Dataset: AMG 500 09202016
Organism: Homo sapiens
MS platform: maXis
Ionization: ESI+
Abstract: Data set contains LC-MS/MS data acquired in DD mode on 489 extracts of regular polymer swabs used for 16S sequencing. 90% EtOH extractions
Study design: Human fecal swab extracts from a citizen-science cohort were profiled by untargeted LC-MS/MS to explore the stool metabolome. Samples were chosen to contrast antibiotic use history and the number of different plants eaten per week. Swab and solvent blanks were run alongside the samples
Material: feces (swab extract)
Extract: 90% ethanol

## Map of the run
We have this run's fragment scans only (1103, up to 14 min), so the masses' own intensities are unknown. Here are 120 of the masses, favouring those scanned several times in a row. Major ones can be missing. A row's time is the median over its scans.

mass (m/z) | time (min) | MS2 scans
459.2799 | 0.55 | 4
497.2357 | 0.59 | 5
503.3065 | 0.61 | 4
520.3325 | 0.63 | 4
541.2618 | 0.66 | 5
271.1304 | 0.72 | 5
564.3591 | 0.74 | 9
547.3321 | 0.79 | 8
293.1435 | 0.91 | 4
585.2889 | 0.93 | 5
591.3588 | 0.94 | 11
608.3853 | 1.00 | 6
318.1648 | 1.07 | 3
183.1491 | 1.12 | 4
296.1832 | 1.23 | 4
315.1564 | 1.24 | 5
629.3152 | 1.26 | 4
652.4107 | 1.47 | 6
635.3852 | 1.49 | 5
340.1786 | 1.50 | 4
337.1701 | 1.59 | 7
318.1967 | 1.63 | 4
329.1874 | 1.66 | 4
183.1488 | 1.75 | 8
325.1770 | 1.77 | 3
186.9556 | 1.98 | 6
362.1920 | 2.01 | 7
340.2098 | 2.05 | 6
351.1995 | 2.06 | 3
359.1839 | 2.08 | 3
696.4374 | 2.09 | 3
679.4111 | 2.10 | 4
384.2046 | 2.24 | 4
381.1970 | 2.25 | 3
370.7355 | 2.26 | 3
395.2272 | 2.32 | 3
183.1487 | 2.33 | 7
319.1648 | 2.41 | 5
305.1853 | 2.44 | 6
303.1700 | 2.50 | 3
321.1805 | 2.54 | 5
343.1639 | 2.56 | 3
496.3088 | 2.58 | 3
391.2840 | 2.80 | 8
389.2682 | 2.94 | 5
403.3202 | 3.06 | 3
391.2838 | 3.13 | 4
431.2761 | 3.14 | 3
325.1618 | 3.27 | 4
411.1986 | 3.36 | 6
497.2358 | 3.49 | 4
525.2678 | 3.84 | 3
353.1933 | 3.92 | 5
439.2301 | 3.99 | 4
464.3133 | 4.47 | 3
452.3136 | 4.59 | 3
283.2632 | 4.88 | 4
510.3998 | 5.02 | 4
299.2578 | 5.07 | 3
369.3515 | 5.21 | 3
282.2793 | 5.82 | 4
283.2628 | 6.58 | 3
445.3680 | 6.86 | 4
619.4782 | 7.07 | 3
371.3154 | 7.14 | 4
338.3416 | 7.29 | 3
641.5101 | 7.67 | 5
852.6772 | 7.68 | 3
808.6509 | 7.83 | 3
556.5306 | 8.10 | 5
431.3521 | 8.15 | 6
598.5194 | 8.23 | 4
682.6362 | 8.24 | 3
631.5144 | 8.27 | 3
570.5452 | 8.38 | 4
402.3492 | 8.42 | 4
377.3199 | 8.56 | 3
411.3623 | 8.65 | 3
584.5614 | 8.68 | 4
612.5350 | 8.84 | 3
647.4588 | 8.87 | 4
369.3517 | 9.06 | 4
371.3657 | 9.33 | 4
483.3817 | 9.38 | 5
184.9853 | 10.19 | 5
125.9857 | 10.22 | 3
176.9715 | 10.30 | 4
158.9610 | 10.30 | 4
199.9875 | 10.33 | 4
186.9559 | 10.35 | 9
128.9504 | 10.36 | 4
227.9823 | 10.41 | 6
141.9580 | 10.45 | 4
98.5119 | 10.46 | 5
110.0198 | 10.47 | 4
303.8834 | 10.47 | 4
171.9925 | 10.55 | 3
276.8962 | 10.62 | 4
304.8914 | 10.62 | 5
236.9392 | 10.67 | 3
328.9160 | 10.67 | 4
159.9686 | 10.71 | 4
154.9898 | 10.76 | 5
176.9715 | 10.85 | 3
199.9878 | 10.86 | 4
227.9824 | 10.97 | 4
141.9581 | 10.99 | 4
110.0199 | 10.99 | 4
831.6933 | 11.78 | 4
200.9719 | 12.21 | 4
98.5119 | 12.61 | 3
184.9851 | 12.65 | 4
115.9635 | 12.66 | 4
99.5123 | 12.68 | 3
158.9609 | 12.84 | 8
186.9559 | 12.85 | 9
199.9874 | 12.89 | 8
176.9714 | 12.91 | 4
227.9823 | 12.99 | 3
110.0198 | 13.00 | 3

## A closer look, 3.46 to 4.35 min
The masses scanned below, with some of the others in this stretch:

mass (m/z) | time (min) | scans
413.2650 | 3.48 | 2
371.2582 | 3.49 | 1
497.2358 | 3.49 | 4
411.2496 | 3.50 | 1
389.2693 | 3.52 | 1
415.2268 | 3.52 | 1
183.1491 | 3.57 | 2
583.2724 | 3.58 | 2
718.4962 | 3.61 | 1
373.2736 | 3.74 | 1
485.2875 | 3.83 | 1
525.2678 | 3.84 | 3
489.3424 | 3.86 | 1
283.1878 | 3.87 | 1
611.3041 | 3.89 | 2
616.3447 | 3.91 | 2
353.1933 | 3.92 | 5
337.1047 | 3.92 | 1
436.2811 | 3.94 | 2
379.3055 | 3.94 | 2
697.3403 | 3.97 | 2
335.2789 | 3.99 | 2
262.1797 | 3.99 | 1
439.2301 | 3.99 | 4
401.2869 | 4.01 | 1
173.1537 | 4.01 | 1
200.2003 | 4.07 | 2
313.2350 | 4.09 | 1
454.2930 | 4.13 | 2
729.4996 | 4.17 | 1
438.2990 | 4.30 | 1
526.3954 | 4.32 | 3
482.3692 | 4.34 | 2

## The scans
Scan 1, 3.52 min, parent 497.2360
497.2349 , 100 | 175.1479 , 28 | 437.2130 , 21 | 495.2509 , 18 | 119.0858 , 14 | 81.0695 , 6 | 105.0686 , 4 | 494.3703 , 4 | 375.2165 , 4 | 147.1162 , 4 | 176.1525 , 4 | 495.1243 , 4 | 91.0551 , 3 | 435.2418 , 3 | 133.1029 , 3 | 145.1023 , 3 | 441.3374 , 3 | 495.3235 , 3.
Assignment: By mass alone: 147.1162 C11H15+, 119.0858 C9H11+, 81.0695 C6H9+. No confident formula. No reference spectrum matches.

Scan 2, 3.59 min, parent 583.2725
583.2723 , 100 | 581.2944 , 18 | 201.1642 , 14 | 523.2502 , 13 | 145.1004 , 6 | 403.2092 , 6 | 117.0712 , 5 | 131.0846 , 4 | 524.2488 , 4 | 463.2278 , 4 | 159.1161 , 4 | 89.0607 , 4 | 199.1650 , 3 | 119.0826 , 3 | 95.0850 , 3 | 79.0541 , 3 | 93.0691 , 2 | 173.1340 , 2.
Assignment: Neutral losses: C2H4O2 to 523.2502, C6H12O6 to 403.2092. By mass alone: 159.1161 C12H15+, 145.1004 C11H13+, 95.0850 C7H11+, 79.0541 C6H7+. No confident formula. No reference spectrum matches.

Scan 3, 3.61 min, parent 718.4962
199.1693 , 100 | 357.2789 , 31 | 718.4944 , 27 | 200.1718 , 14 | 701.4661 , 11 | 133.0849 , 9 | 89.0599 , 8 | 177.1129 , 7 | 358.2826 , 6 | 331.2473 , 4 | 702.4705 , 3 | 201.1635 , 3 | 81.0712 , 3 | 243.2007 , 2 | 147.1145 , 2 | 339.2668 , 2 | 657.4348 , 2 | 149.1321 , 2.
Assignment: Tentatively CCCCCCCCCC(=O)OCCOCCOCCOCCOCCOCCOCCOCCOCCOCCOCCOCCO (C34H68O14, [M+NH4]+). Estimated probability 0.60. Likely class: Fatty Acyls.
Annotated peaks: 89.0599 = C4H9O2+; 133.0849 = C6H13O3+; 199.1693 = C12H23O2+; 357.2789 = C24H37O2+; 701.4661 = C34H69O14+; 718.4944 = precursor
Structure candidates for C34H68O14 [M+NH4]+, most likely first: CCCCCCCCCC(=O)OCCOCCOCCOCCOCCOCCOCCOCCOCCOCCOCCOCCO, p=60%; something else, p=40%

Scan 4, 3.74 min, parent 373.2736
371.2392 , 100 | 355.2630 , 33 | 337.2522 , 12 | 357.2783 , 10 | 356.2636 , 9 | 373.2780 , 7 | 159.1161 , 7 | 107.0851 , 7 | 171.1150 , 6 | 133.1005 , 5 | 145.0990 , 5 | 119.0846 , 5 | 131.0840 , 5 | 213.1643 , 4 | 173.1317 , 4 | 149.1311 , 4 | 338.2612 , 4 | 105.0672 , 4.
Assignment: The ion is C24H37O3+. Much of the strong signal is not assigned to this ion.

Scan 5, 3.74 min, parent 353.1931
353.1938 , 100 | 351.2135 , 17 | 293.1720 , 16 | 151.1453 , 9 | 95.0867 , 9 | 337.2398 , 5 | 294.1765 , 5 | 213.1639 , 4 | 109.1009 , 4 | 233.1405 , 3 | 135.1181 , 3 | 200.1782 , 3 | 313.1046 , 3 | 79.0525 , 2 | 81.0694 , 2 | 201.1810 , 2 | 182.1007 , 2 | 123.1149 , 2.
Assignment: Best ion formula, uncertain: C17H30NaO6+.

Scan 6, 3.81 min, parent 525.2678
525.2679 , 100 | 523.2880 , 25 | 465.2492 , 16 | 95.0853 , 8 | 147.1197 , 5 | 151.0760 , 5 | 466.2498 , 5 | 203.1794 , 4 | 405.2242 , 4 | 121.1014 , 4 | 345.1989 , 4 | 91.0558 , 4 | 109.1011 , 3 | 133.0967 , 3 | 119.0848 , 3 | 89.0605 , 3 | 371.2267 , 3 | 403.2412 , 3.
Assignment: Best ion formula, uncertain: C25H42NaO10+. This scan alone may not settle the call.

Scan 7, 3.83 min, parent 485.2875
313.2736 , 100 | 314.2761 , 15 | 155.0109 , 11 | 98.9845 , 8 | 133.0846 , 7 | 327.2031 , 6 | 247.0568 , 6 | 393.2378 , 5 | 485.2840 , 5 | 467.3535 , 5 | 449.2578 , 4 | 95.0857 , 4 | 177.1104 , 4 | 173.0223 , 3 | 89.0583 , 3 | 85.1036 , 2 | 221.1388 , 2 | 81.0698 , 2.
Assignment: Tentatively the lipid LPG 16:0 (C22H45O9P, [M+H]+). Estimated probability 0.59.
Annotated peaks: 95.0857 = C7H11+; 98.9845 = H4O4P+; 155.0109 = C3H8O5P+; 247.0568 = C6H16O8P+; 313.2736 = C19H37O3+; 485.2840 = precursor

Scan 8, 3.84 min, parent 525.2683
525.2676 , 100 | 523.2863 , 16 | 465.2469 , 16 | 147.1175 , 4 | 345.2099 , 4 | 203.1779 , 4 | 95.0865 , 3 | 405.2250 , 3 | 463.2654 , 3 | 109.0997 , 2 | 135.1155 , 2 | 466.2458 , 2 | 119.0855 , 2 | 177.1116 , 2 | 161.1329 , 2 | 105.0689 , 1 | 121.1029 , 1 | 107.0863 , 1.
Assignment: Best ion formula, uncertain: C25H42NaO10+. This scan alone may not settle the call.

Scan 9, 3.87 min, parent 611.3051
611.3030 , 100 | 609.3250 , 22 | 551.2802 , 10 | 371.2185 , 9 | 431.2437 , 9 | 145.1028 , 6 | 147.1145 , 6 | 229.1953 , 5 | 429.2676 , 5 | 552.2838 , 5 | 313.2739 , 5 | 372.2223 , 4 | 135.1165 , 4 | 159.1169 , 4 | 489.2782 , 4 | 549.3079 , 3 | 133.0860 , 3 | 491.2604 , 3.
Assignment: By mass alone: 159.1169 C12H15+, 135.1165 C10H15+, 133.0860 C6H13O3+. Often a marker: 133.0860 (polyethylene glycol unit); isomers are possible. No confident formula. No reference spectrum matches.

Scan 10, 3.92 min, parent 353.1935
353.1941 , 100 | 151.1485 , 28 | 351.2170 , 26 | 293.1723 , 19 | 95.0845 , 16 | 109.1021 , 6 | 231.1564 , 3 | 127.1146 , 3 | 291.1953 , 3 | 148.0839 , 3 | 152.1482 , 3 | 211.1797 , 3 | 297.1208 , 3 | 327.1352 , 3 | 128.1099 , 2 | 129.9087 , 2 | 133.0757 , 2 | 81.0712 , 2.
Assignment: Best ion formula, uncertain: C17H30NaO6+. This scan alone may not settle the call. Estimated probability 0.84.
Annotated peaks: 95.0845 = C7H11+; 151.1485 = C11H19+; 293.1723 = C15H26NaO4+; 353.1941 = precursor

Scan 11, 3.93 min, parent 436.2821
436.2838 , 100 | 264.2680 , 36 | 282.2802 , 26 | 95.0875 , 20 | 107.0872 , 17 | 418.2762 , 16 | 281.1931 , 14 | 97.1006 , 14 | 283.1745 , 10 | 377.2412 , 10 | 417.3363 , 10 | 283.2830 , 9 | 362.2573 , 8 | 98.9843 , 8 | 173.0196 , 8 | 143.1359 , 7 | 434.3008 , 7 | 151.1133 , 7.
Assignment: Best ion formula, uncertain: C21H43NO6P+.

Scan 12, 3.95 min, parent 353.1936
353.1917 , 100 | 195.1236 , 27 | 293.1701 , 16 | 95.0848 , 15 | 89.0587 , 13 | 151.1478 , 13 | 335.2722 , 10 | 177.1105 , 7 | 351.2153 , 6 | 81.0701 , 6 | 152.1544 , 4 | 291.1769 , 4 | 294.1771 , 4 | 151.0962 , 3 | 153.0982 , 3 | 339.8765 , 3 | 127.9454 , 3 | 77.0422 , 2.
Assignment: Best ion formula, uncertain: C17H30NaO6+. This scan alone may not settle the call.

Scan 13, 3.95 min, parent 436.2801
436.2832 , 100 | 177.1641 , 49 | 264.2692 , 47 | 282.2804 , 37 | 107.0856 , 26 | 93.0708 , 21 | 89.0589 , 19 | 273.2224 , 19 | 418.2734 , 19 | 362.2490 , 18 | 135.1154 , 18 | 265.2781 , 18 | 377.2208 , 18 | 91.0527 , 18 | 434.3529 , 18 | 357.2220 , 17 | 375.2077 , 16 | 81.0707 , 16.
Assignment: By mass alone: 107.0856 C8H11+. No confident formula. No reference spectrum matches.

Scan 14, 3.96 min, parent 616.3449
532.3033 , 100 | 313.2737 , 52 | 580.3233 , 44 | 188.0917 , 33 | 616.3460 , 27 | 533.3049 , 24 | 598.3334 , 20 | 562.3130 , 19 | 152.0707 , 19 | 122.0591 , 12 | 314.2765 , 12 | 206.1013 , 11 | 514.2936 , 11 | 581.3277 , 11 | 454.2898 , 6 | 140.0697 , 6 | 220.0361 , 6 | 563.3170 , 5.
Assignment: Ion C27H55NO12P+, likely [M+H]+ of C27H54NO12P; structure open. Estimated probability 0.85. Likely class: Glycerophospholipids.
Annotated peaks: 122.0591 = C7H8NO+; 140.0697 = C7H10NO2+; 152.0707 = C8H10NO2+; 188.0917 = C8H14NO4+; 206.1013 = C8H16NO5+; 220.0361 = C7H11NO5P+; 313.2737 = C19H37O3+; 514.2936 = C26H45NO7P+; 532.3033 = C26H47NO8P+; 562.3130 = C27H49NO9P+; 580.3233 = C27H51NO10P+; 598.3334 = C27H53NO11P+; 616.3460 = precursor
Structure candidates for C27H54NO12P [M+H]+, most likely first: CCCCCCCCCCCCCCCC(=O)OCC(O)COP(=O)(O)OCCNCC1(O)OCC(O)C(O)C1O, p=21%; CCCCCCCCCCCCCCCC(=O)OC(CO)COP(=O)(O)OCCNCC1(O)OCC(O)C(O)C1O, p=12%; something else, p=67%

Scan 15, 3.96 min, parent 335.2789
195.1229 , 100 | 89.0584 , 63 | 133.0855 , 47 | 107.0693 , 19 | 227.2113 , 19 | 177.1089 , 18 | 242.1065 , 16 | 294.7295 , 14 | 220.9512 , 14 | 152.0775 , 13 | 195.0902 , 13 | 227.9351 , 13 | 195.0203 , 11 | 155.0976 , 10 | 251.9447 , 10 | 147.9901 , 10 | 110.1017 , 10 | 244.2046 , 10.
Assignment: Ion C18H39O5+, likely [M+H]+ of C18H38O5; structure open.

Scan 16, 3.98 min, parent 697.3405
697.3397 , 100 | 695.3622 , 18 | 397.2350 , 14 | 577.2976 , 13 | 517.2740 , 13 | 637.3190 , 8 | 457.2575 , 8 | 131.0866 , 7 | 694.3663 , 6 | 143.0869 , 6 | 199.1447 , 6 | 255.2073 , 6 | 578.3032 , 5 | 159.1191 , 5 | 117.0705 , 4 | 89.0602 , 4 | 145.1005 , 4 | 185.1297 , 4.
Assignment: Neutral losses: C2H4O2 to 637.3190. By mass alone: 145.1005 C11H13+. No confident formula. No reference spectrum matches.

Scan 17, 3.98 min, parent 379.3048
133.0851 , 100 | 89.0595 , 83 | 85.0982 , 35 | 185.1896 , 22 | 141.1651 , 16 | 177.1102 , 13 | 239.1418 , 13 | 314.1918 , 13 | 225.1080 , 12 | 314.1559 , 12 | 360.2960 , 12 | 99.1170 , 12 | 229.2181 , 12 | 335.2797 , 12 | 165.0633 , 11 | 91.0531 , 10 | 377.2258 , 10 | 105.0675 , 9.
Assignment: Best ion formula, uncertain: C20H43O6+. Estimated probability 0.54. Likely class: Organooxygen compounds.
Annotated peaks: 89.0595 = C4H9O2+; 91.0531 = C7H7+; 99.1170 = C7H15+; 133.0851 = C6H13O3+; 185.1896 = C12H25O+; 335.2797 = C18H39O5+
Structure candidates for C20H42O6 [M+H]+, most likely first: 2-[2-[2-[2-(2-decoxyethoxy)ethoxy]ethoxy]ethoxy]ethanol, CCCCCCCCCCOCCOCCOCCOCCOCCO, p=21%; CC(C)CCCCCCCOCCOCCOCCOCCOCCO, p=4%; something else, p=75%

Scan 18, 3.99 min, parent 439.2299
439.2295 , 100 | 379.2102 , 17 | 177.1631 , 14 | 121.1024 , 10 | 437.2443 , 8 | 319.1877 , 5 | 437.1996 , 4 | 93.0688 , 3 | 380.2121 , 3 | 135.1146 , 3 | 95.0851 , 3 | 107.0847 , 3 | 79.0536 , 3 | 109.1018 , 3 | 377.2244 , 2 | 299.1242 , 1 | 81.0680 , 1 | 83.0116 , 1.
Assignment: Best ion formula, uncertain: C21H36NaO8+. This scan alone may not settle the call. Estimated probability 0.87.
Annotated peaks: 79.0536 = C6H7+; 93.0688 = C7H9+; 95.0851 = C7H11+; 107.0847 = C8H11+; 109.1018 = C8H13+; 177.1631 = C13H21+; 319.1877 = C17H28NaO4+; 379.2102 = C21H31O6+; 439.2295 = precursor

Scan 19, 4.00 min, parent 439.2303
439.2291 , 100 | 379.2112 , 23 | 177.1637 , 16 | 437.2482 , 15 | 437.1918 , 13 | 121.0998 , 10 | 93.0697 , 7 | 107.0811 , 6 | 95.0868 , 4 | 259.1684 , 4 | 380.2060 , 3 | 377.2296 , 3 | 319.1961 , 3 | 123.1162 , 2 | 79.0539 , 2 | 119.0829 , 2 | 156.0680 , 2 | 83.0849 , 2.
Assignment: Best ion formula, uncertain: C21H36NaO8+.

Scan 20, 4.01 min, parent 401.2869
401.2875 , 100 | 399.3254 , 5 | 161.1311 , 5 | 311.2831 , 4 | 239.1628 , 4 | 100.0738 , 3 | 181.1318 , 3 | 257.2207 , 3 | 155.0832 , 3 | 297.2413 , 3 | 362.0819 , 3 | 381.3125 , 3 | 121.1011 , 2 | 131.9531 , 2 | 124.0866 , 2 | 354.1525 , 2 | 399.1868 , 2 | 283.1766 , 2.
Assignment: The ion is C20H42NaO6+. Another ion of the same compound would help confirm this.

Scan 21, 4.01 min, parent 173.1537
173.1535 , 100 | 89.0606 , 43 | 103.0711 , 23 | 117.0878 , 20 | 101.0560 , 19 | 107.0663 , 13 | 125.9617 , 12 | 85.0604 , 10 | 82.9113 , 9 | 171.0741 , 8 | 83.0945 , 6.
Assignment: Ion C10H21O2+, likely [M+H]+ of C10H20O2; structure open.

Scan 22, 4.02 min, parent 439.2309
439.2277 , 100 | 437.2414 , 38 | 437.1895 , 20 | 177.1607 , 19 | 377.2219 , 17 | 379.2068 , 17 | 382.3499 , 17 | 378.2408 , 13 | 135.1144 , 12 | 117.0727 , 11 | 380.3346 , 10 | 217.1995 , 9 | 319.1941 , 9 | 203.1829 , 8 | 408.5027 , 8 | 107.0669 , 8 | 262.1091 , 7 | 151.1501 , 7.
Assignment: No confident formula. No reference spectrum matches.

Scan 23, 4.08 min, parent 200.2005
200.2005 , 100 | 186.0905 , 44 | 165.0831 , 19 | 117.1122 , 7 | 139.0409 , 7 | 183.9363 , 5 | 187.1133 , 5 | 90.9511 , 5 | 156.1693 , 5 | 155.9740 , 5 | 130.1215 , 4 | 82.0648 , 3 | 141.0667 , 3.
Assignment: The ion is C12H26NO+. This scan alone may not settle the call.

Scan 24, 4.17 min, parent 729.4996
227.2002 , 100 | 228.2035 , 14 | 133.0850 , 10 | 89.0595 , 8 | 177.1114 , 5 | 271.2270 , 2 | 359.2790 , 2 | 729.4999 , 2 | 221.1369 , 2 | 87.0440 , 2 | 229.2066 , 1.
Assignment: Likely CCCCCCCCCCCC(=O)OCCOCCOCCOCCOCCOCCOCCOCCOCCOCCOCCOCCO or a close isomer (C36H72O14, [M+H]+). Estimated probability 0.74. Likely class: Fatty Acyls.
Annotated peaks: 89.0595 = C4H9O2+; 133.0850 = C6H13O3+; 177.1114 = C8H17O4+; 227.2002 = C14H27O2+; 729.4999 = precursor

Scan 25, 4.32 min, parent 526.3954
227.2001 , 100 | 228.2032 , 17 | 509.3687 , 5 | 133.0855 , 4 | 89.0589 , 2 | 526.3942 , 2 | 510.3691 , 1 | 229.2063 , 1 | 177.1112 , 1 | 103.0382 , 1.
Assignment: Likely CCCCCCCCCCCC(=O)OCCOCCOCCOCCOCCOCCOCCO or a close isomer (C26H52O9, [M+NH4]+). Estimated probability 0.73. Likely class: Fatty Acyls.
Annotated peaks: 227.2001 = C14H27O2+; 509.3687 = C26H53O9+; 526.3942 = precursor

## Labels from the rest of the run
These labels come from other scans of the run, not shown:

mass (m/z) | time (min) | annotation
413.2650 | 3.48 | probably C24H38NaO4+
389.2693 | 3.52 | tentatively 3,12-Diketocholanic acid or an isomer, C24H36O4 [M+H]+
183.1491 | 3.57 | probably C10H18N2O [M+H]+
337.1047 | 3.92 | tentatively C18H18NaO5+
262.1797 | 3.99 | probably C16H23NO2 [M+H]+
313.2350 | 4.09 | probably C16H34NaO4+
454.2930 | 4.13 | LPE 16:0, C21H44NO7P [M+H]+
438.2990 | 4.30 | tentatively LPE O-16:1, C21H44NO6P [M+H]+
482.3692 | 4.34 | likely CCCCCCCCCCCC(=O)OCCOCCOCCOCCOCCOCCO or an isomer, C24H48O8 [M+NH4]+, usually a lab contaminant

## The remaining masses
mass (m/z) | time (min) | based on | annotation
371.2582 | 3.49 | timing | probably [M+H-H2O]+ of the molecule that gives 389.2693 (tentatively 3,12-Diketocholanic acid or an isomer)
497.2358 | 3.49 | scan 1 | unknown
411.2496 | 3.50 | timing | probably [M+Na]+ of the molecule that gives 389.2693 (tentatively 3,12-Diketocholanic acid or an isomer)
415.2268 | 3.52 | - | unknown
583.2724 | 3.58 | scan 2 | unknown
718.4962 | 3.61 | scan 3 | tentatively CCCCCCCCCC(=O)OCCOCCOCCOCCOCCOCCOCCOCCOCCOCCOCCOCCO, C34H68O14 [M+NH4]+, usually a lab contaminant
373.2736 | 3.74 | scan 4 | probably C24H37O3+ (the spectrum may be mixed)
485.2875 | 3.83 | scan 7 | tentatively LPG 16:0, C22H45O9P [M+H]+
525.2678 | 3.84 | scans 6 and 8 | tentatively C25H42NaO10+
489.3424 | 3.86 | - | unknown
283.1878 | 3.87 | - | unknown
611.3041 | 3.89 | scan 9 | unknown
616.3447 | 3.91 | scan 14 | probably C27H54NO12P [M+H]+
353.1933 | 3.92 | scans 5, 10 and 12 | tentatively C17H30NaO6+
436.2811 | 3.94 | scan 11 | tentatively C21H43NO6P+
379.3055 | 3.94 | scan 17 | tentatively C20H43O6+
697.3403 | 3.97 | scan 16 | unknown
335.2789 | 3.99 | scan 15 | probably C18H38O5 [M+H]+
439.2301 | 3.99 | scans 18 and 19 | tentatively C21H36NaO8+
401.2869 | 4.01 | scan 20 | probably C20H42NaO6+
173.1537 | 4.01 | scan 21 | probably C10H20O2 [M+H]+
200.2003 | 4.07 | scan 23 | probably C12H26NO+
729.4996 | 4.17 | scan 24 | likely CCCCCCCCCCCC(=O)OCCOCCOCCOCCOCCOCCOCCOCCOCCOCCOCCOCCO or an isomer, C36H72O14 [M+H]+, usually a lab contaminant
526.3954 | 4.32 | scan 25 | likely CCCCCCCCCCCC(=O)OCCOCCOCCOCCOCCOCCOCCO or an isomer, C26H52O9 [M+NH4]+, usually a lab contaminant

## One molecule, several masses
- At 3.52 min, 3 masses probably come from one molecule, tentatively 3,12-Diketocholanic acid or an isomer (C24H36O4): 389.2693 [M+H]+, 411.2496 [M+Na]+ and 371.2582 [M+H-H2O]+.